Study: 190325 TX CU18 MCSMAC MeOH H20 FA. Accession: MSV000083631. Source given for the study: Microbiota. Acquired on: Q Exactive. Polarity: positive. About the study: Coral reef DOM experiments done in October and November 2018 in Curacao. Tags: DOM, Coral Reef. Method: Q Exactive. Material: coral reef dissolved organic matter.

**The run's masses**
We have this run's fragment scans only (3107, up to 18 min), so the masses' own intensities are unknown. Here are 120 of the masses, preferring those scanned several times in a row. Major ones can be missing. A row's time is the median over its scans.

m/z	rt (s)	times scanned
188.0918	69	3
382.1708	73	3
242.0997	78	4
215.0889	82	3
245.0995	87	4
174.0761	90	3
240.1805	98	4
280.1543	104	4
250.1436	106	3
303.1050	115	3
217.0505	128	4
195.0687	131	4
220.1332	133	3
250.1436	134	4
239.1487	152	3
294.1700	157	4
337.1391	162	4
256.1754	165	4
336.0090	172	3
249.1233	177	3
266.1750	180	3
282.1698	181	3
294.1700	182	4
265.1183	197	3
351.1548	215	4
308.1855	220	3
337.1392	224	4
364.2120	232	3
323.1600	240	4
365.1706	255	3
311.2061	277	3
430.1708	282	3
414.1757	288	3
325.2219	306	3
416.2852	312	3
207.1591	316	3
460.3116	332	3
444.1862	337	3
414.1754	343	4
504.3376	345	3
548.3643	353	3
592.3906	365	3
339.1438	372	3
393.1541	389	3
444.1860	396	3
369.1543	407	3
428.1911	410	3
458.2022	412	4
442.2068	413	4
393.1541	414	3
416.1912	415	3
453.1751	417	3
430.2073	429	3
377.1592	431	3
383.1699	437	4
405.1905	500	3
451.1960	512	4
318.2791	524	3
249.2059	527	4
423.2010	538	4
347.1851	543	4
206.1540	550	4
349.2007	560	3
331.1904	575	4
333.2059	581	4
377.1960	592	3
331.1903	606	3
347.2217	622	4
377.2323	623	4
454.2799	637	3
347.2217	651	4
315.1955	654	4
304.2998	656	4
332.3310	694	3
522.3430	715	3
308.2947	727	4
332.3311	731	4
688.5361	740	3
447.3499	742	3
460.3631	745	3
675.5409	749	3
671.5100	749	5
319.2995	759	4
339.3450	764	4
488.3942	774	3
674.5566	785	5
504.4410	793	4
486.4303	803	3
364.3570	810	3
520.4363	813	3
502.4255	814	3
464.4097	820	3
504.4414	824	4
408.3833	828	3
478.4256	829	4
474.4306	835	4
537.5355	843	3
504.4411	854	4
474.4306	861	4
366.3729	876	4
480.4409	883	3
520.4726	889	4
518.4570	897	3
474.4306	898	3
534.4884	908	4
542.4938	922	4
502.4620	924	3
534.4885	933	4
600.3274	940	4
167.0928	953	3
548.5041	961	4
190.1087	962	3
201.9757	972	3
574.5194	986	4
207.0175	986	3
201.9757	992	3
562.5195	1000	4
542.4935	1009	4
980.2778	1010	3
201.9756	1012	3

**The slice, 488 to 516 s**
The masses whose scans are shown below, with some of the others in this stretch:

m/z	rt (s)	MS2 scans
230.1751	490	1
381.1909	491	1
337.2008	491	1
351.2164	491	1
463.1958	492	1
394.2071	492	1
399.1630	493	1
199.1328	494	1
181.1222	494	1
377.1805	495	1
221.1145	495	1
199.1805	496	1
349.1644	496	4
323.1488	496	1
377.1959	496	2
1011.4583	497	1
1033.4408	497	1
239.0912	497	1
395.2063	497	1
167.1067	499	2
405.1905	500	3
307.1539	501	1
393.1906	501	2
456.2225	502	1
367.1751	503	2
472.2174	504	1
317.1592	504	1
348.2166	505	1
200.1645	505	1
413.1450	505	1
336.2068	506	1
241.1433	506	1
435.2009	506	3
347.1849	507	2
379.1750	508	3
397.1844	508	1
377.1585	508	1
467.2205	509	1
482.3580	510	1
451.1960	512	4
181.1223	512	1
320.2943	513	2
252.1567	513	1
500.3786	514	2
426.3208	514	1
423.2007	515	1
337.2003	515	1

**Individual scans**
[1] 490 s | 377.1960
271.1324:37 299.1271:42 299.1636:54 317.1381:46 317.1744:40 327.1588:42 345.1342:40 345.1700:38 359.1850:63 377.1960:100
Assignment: Ion C21H29O6+, likely [M+H]+ of C21H28O6; structure open.

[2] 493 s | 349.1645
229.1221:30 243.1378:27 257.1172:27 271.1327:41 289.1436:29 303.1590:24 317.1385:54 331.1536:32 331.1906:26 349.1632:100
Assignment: Precursor loses H2O to 331.1536, CH4O to 317.1385, CH2O2 to 303.1590, C2H4O2 to 289.1436.

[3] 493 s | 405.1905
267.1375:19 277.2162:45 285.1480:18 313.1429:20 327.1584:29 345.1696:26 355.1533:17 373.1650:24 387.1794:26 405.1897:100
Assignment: Ion C22H29O7+, likely [M+H]+ of C22H28O7; structure open.

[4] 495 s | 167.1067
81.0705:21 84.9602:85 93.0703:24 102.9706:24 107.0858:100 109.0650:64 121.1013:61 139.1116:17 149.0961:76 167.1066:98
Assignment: The ion is C10H15O2+. Confidence 1.00.
Peaks:
- 81.0705 = C6H9+ (C4H6O2 lost)
- 93.0703 = C7H9+ (C3H6O2 lost)
- 107.0858 = C8H11+ (C2H4O2 lost)
- 109.0650 = C7H9O+ (C3H6O lost)
- 121.1013 = C9H13+ (CH2O2 lost)
- 139.1116 = C9H15O+ (CO lost)
- 149.0961 = C10H13O+ (H2O lost)
- 167.1066 = C10H15O2+ precursor

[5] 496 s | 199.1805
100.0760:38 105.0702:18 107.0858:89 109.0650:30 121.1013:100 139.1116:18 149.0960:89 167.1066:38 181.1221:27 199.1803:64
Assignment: Ion C11H23N2O+, likely [M+H]+ of C11H22N2O; structure open. Confidence 0.87.
Peaks:
- 100.0760 = C5H10NO+ (C6H13N lost)
- 105.0702 = C8H9+
- 107.0858 = C8H11+
- 109.0650 = C7H9O+
- 121.1013 = C9H13+
- 139.1116 = C9H15O+ (C2H8N2 lost)
- 199.1803 = C11H23N2O+ precursor

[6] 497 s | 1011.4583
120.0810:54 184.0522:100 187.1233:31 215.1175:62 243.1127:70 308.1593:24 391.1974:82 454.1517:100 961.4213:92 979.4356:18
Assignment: Precursor loses CH4O to 979.4356. Low-mass fragments fit 120.0810 C8H10N+.

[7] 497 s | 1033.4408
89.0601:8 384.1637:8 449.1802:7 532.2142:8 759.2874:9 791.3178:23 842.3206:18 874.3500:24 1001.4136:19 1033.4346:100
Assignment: Low-mass fragments fit 89.0601 C4H9O2+.

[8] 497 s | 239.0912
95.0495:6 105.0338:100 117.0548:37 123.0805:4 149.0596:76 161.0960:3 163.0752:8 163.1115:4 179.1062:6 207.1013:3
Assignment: Ion C12H15O5+, likely [M+H]+ of C12H14O5; structure open. Confidence 0.99.
Peaks:
- 95.0495 = C6H7O+
- 105.0338 = C7H5O+
- 117.0548 = C5H9O3+
- 123.0805 = C8H11O+
- 149.0596 = C9H9O2+ (C3H6O3 lost)
- 163.0752 = C10H11O2+ (C2H4O3 lost)

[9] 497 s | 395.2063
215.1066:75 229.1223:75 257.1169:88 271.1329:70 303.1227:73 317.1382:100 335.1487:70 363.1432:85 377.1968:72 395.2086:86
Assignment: Ion C21H31O7+, likely [M+H]+ of C21H30O7; structure open. Confidence 0.87.
Peaks:
- 215.1066 = C14H15O2+
- 229.1223 = C15H17O2+
- 317.1382 = C18H21O5+
- 377.1968 = C21H29O6+ (H2O lost)
- 395.2086 = C21H31O7+ precursor

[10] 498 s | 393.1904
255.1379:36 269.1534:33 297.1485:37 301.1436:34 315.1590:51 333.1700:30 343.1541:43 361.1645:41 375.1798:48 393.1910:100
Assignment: Ion C21H29O7+, likely [M+H]+ of C21H28O7; structure open. Confidence 0.89.
Peaks:
- 255.1379 = C17H19O2+
- 269.1534 = C18H21O2+
- 297.1485 = C19H21O3+
- 301.1436 = C18H21O4+ (C3H8O3 lost)
- 315.1590 = C19H23O4+ (C2H6O3 lost)
- 333.1700 = C19H25O5+ (C2H4O2 lost)
- 343.1541 = C20H23O5+
- 361.1645 = C20H25O6+ (CH4O lost)
- 393.1910 = C21H29O7+ precursor

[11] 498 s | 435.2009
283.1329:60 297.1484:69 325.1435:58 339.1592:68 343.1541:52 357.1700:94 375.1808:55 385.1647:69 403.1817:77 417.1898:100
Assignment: Ion C23H31O8+, likely [M+H]+ of C23H30O8; structure open. Confidence 0.94.
Peaks:
- 283.1329 = C18H19O3+
- 297.1484 = C19H21O3+
- 325.1435 = C20H21O4+
- 339.1592 = C21H23O4+
- 343.1541 = C20H23O5+ (C3H8O3 lost)
- 357.1700 = C21H25O5+ (C2H6O3 lost)
- 375.1808 = C21H27O6+ (C2H4O2 lost)
- 385.1647 = C22H25O6+

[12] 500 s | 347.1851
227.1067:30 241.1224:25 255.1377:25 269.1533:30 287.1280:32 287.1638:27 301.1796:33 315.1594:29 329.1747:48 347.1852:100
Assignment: The ion is C20H27O5+. Confidence 1.00.
Peaks:
- 227.1067 = C15H15O2+
- 241.1224 = C16H17O2+
- 255.1377 = C17H19O2+ (C3H8O3 lost)
- 269.1533 = C18H21O2+ (C2H6O3 lost)
- 287.1280 = C17H19O4+ (C3H8O lost)
- 301.1796 = C19H25O3+ (CH2O2 lost)
- 315.1594 = C19H23O4+ (CH4O lost)
- 329.1747 = C20H25O4+ (H2O lost)
- 347.1852 = C20H27O5+ precursor

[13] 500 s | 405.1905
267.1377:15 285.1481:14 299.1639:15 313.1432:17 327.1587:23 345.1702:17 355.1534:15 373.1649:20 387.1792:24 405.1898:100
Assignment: Ion C22H29O7+, likely [M+H]+ of C22H28O7; structure open. Confidence 0.87.
Peaks:
- 267.1377 = C18H19O2+
- 299.1639 = C19H23O3+
- 345.1702 = C20H25O5+ (C2H4O2 lost)
- 373.1649 = C21H25O6+ (CH4O lost)
- 405.1898 = C22H29O7+ precursor

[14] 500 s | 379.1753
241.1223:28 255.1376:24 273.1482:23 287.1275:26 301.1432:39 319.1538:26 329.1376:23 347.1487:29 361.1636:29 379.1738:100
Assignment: Ion C20H27O7+, likely [M+H]+ of C20H26O7; structure open. Confidence 0.87.
Peaks:
- 241.1223 = C16H17O2+
- 255.1376 = C17H19O2+
- 273.1482 = C17H21O3+
- 287.1275 = C17H19O4+ (C3H8O3 lost)
- 301.1432 = C18H21O4+ (C2H6O3 lost)
- 319.1538 = C18H23O5+ (C2H4O2 lost)
- 347.1487 = C19H23O6+ (CH4O lost)
- 379.1738 = C20H27O7+ precursor

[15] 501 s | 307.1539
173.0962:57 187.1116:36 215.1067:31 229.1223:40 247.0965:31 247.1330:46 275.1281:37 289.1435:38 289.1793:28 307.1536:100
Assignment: The ion is C17H23O5+. Confidence 1.00.
Peaks:
- 173.0962 = C12H13O+
- 187.1116 = C13H15O+
- 215.1067 = C14H15O2+ (C3H8O3 lost)
- 229.1223 = C15H17O2+ (C2H6O3 lost)
- 247.0965 = C14H15O4+ (C3H8O lost)
- 247.1330 = C15H19O3+ (C2H4O2 lost)
- 275.1281 = C16H19O4+ (CH4O lost)
- 289.1435 = C17H21O4+ (H2O lost)
- 307.1536 = C17H23O5+ precursor

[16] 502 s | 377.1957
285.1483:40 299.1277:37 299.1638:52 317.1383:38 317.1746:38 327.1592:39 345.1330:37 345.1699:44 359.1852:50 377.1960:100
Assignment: Elutes with scan 9, and the two masses fit one molecule, C21H30O7, as [M+H]+ there and [M+H-H2O]+ here. So this ion is probably C21H29O6+.
Peaks:
- 285.1483 = C18H21O3+ (C3H8O3 lost)
- 299.1277 = C18H19O4+
- 317.1383 = C18H21O5+ (C3H8O lost)
- 317.1746 = C19H25O4+ (C2H4O2 lost)
- 327.1592 = C20H23O4+
- 345.1699 = C20H25O5+ (CH4O lost)
- 359.1852 = C21H27O5+ (H2O lost)
- 377.1960 = C21H29O6+ precursor

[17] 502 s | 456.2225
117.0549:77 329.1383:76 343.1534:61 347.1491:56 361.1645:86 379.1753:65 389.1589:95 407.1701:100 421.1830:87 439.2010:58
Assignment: Ion C22H34NO9+, likely [M+NH4]+ of C22H30O9; structure open.

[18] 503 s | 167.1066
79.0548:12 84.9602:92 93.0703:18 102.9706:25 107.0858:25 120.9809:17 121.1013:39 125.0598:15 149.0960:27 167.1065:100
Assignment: The ion is C10H15O2+. Confidence 1.00.
Peaks:
- 79.0548 = C6H7+ (C4H8O2 lost)
- 93.0703 = C7H9+ (C3H6O2 lost)
- 107.0858 = C8H11+ (C2H4O2 lost)
- 121.1013 = C9H13+ (CH2O2 lost)
- 125.0598 = C7H9O2+ (C3H6 lost)
- 149.0960 = C10H13O+ (H2O lost)
- 167.1065 = C10H15O2+ precursor

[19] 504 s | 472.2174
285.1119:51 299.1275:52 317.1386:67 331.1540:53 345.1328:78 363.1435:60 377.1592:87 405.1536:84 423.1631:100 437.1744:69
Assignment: Ion C22H34NO10+, likely [M+NH4]+ of C22H30O10; structure open.

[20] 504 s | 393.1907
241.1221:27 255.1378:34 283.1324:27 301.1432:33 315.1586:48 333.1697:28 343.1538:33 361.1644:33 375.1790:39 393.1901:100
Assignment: Ion C21H29O7+, likely [M+H]+ of C21H28O7; structure open. Confidence 0.88.
Peaks:
- 241.1221 = C16H17O2+
- 255.1378 = C17H19O2+
- 301.1432 = C18H21O4+ (C3H8O3 lost)
- 333.1697 = C19H25O5+ (C2H4O2 lost)
- 343.1538 = C20H23O5+
- 361.1644 = C20H25O6+ (CH4O lost)
- 393.1901 = C21H29O7+ precursor

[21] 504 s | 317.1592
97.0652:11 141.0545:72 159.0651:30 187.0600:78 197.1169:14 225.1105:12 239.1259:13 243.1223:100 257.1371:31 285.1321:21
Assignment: Ion C15H25O7+, likely [M+H]+ of C15H24O7; structure open. Confidence 0.90.
Peaks:
- 97.0652 = C6H9O+
- 141.0545 = C7H9O3+
- 159.0651 = C7H11O4+
- 187.0600 = C8H11O5+
- 197.1169 = C11H17O3+

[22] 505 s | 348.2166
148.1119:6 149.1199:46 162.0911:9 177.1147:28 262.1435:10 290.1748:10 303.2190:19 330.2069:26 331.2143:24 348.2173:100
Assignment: The ion is C20H30NO4+. Confidence 1.00.
Peaks:
- 148.1119 = C10H14N+
- 149.1199 = C10H15N+•
- 162.0911 = C10H12NO+
- 262.1435 = C15H20NO3+ (C5H10O lost)
- 290.1748 = C17H24NO3+ (C3H6O lost)
- 303.2190 = C19H29NO2+•
- 330.2069 = C20H28NO3+ (H2O lost)
- 331.2143 = C20H29NO3+•
- 348.2173 = C20H30NO4+ precursor

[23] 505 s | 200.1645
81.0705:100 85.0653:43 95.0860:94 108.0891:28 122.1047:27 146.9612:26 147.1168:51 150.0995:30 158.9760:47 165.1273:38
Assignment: The ion is C11H22NO2+. Confidence 0.96.
Peaks:
- 81.0705 = C6H9+
- 85.0653 = C5H9O+
- 95.0860 = C7H11+
- 147.1168 = C11H15+ (2 H2O + NH3 lost)
- 165.1273 = C11H17O+ (H2O + NH3 lost)

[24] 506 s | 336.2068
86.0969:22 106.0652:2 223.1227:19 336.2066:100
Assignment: The ion is C21H26N3O+. Confidence 0.98.
Peaks:
- 86.0969 = C5H12N+
- 106.0652 = C7H8N+
- 223.1227 = C15H15N2+
- 336.2066 = C21H26N3O+ precursor

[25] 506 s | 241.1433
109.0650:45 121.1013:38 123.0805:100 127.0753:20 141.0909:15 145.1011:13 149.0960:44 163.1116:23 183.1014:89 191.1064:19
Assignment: The ion is C13H21O4+. Confidence 1.00.
Peaks:
- 109.0650 = C7H9O+
- 121.1013 = C9H13+
- 123.0805 = C8H11O+
- 127.0753 = C7H11O2+
- 141.0909 = C8H13O2+
- 145.1011 = C11H13+
- 149.0960 = C10H13O+ (C3H8O3 lost)
- 163.1116 = C11H15O+ (C2H6O3 lost)
- 183.1014 = C10H15O3+ (C3H6O lost)
- 191.1064 = C12H15O2+

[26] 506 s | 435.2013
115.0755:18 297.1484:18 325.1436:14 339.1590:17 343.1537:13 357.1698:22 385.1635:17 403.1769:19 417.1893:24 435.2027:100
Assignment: Ion C23H31O8+, likely [M+H]+ of C23H30O8; structure open. Confidence 0.79.
Peaks:
- 115.0755 = C6H11O2+
- 297.1484 = C19H21O3+
- 325.1436 = C20H21O4+
- 339.1590 = C21H23O4+
- 343.1537 = C20H23O5+ (C3H8O3 lost)
- 357.1698 = C21H25O5+ (C2H6O3 lost)
- 403.1769 = C22H27O7+ (CH4O lost)
- 435.2027 = C23H31O8+ precursor

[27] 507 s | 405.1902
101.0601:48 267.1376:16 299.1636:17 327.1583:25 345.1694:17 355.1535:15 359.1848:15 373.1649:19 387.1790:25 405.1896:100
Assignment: Ion C22H29O7+, likely [M+H]+ of C22H28O7; structure open. Confidence 0.84.
Peaks:
- 101.0601 = C5H9O2+
- 345.1694 = C20H25O5+ (C2H4O2 lost)
- 373.1649 = C21H25O6+ (CH4O lost)
- 405.1896 = C22H29O7+ precursor

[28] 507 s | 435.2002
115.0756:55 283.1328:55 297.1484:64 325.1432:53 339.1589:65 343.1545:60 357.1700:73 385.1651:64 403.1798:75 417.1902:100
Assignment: Ion C23H31O8+, likely [M+H]+ of C23H30O8; structure open. Confidence 0.93.
Peaks:
- 115.0756 = C6H11O2+
- 283.1328 = C18H19O3+
- 297.1484 = C19H21O3+
- 339.1589 = C21H23O4+
- 343.1545 = C20H23O5+ (C3H8O3 lost)
- 357.1700 = C21H25O5+ (C2H6O3 lost)
- 385.1651 = C22H25O6+

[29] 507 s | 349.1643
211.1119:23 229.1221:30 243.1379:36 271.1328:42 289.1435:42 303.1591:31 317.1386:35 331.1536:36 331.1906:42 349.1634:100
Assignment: The ion is C19H25O6+. Confidence 1.00.
Peaks:
- 211.1119 = C15H15O+
- 229.1221 = C15H17O2+
- 243.1379 = C16H19O2+
- 271.1328 = C17H19O3+ (C2H6O3 lost)
- 289.1435 = C17H21O4+ (C2H4O2 lost)
- 303.1591 = C18H23O4+ (CH2O2 lost)
- 317.1386 = C18H21O5+ (CH4O lost)
- 349.1634 = C19H25O6+ precursor

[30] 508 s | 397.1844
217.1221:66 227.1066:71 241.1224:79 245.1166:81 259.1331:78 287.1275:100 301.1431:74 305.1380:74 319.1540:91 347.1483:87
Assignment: Ion C20H29O8+, likely [M+H]+ of C20H28O8; structure open. Confidence 0.96.
Peaks:
- 217.1221 = C14H17O2+
- 259.1331 = C16H19O3+
- 287.1275 = C17H19O4+
- 319.1540 = C18H23O5+ (C2H6O3 lost)

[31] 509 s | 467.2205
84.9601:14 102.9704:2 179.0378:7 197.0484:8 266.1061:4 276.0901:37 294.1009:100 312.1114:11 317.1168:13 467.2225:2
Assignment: Tentative formulas, best first: C26H32ClN4O2+ 0.30; C23H35N2O6S+ 0.11.

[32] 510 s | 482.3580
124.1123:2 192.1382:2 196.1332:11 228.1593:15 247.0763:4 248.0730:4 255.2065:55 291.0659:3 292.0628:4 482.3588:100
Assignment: Tentative composition C26H48N3O5+. Confidence 0.56.
Peaks:
- 196.1332 = C11H18NO2+
- 228.1593 = C12H22NO3+
- 255.2065 = C14H27N2O2+
- 482.3588 = C26H48N3O5+ precursor

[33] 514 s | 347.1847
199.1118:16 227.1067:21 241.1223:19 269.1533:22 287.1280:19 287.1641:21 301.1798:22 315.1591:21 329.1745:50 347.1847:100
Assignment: The ion is C20H27O5+. Confidence 0.97.
Peaks:
- 199.1118 = C14H15O+
- 227.1067 = C15H15O2+
- 241.1223 = C16H17O2+
- 269.1533 = C18H21O2+ (C2H6O3 lost)
- 287.1280 = C17H19O4+ (C3H8O lost)
- 287.1641 = C18H23O3+ (C2H4O2 lost)
- 301.1798 = C19H25O3+ (CH2O2 lost)
- 315.1591 = C19H23O4+ (CH4O lost)
- 329.1745 = C20H25O4+ (H2O lost)
- 347.1847 = C20H27O5+ precursor

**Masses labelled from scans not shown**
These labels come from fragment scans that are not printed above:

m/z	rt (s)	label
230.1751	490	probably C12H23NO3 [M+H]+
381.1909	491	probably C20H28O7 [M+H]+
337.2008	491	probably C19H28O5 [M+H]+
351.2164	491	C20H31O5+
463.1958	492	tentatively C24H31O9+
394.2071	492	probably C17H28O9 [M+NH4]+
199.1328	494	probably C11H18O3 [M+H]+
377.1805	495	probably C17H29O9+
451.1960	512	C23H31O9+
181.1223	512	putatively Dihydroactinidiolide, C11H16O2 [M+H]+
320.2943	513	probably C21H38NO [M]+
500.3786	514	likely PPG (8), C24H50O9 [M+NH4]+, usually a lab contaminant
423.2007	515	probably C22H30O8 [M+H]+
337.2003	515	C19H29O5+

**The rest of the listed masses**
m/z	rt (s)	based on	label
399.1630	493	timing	probably [M+Na]+ of the molecule that gives 394.2071 (C17H28O9)
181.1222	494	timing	probably [M+H-H2O]+ of the molecule that gives 199.1328 (C11H18O3)
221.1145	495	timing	probably [M+Na]+ of the molecule that gives 199.1328 (C11H18O3)
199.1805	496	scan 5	probably C11H22N2O [M+H]+
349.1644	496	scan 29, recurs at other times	C19H25O6+ (perhaps background, or a peak's tail)
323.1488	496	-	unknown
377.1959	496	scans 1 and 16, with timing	probably [M+H-H2O]+ of the molecule that gives 395.2063 (C21H30O7)
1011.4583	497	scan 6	unknown
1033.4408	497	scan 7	unknown
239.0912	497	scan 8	probably C12H14O5 [M+H]+
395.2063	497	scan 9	probably C21H30O7 [M+H]+
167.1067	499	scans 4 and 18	C10H15O2+
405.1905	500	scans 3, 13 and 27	probably C22H28O7 [M+H]+
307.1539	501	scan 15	C17H23O5+
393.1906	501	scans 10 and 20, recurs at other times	probably C21H28O7 [M+H]+ (perhaps background, or a peak's tail)
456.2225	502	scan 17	probably C22H30O9 [M+NH4]+
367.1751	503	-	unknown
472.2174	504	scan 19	probably C22H30O10 [M+NH4]+
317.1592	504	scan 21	probably C15H24O7 [M+H]+
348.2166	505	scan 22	C20H30NO4+
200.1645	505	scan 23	C11H22NO2+
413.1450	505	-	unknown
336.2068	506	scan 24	C21H26N3O+
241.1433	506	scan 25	C13H21O4+
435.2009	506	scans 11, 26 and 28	probably C23H30O8 [M+H]+
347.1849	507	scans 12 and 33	C20H27O5+
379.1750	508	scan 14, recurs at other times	probably C20H26O7 [M+H]+ (perhaps background, or a peak's tail)
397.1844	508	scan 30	probably C20H28O8 [M+H]+
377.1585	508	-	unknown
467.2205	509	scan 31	unknown
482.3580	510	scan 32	tentatively C26H48N3O5+
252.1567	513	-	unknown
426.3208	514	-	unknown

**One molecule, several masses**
- At 492 s, 2 masses probably come from one molecule, C17H28O9: 394.2071 [M+NH4]+ and 399.1630 [M+Na]+.
- At 494 s, 3 masses probably come from one molecule, C11H18O3: 199.1328 [M+H]+, 221.1145 [M+Na]+ and 181.1222 [M+H-H2O]+.
- At 497 s, 2 masses probably come from one molecule, C21H30O7: 395.2063 [M+H]+ and 377.1959 [M+H-H2O]+.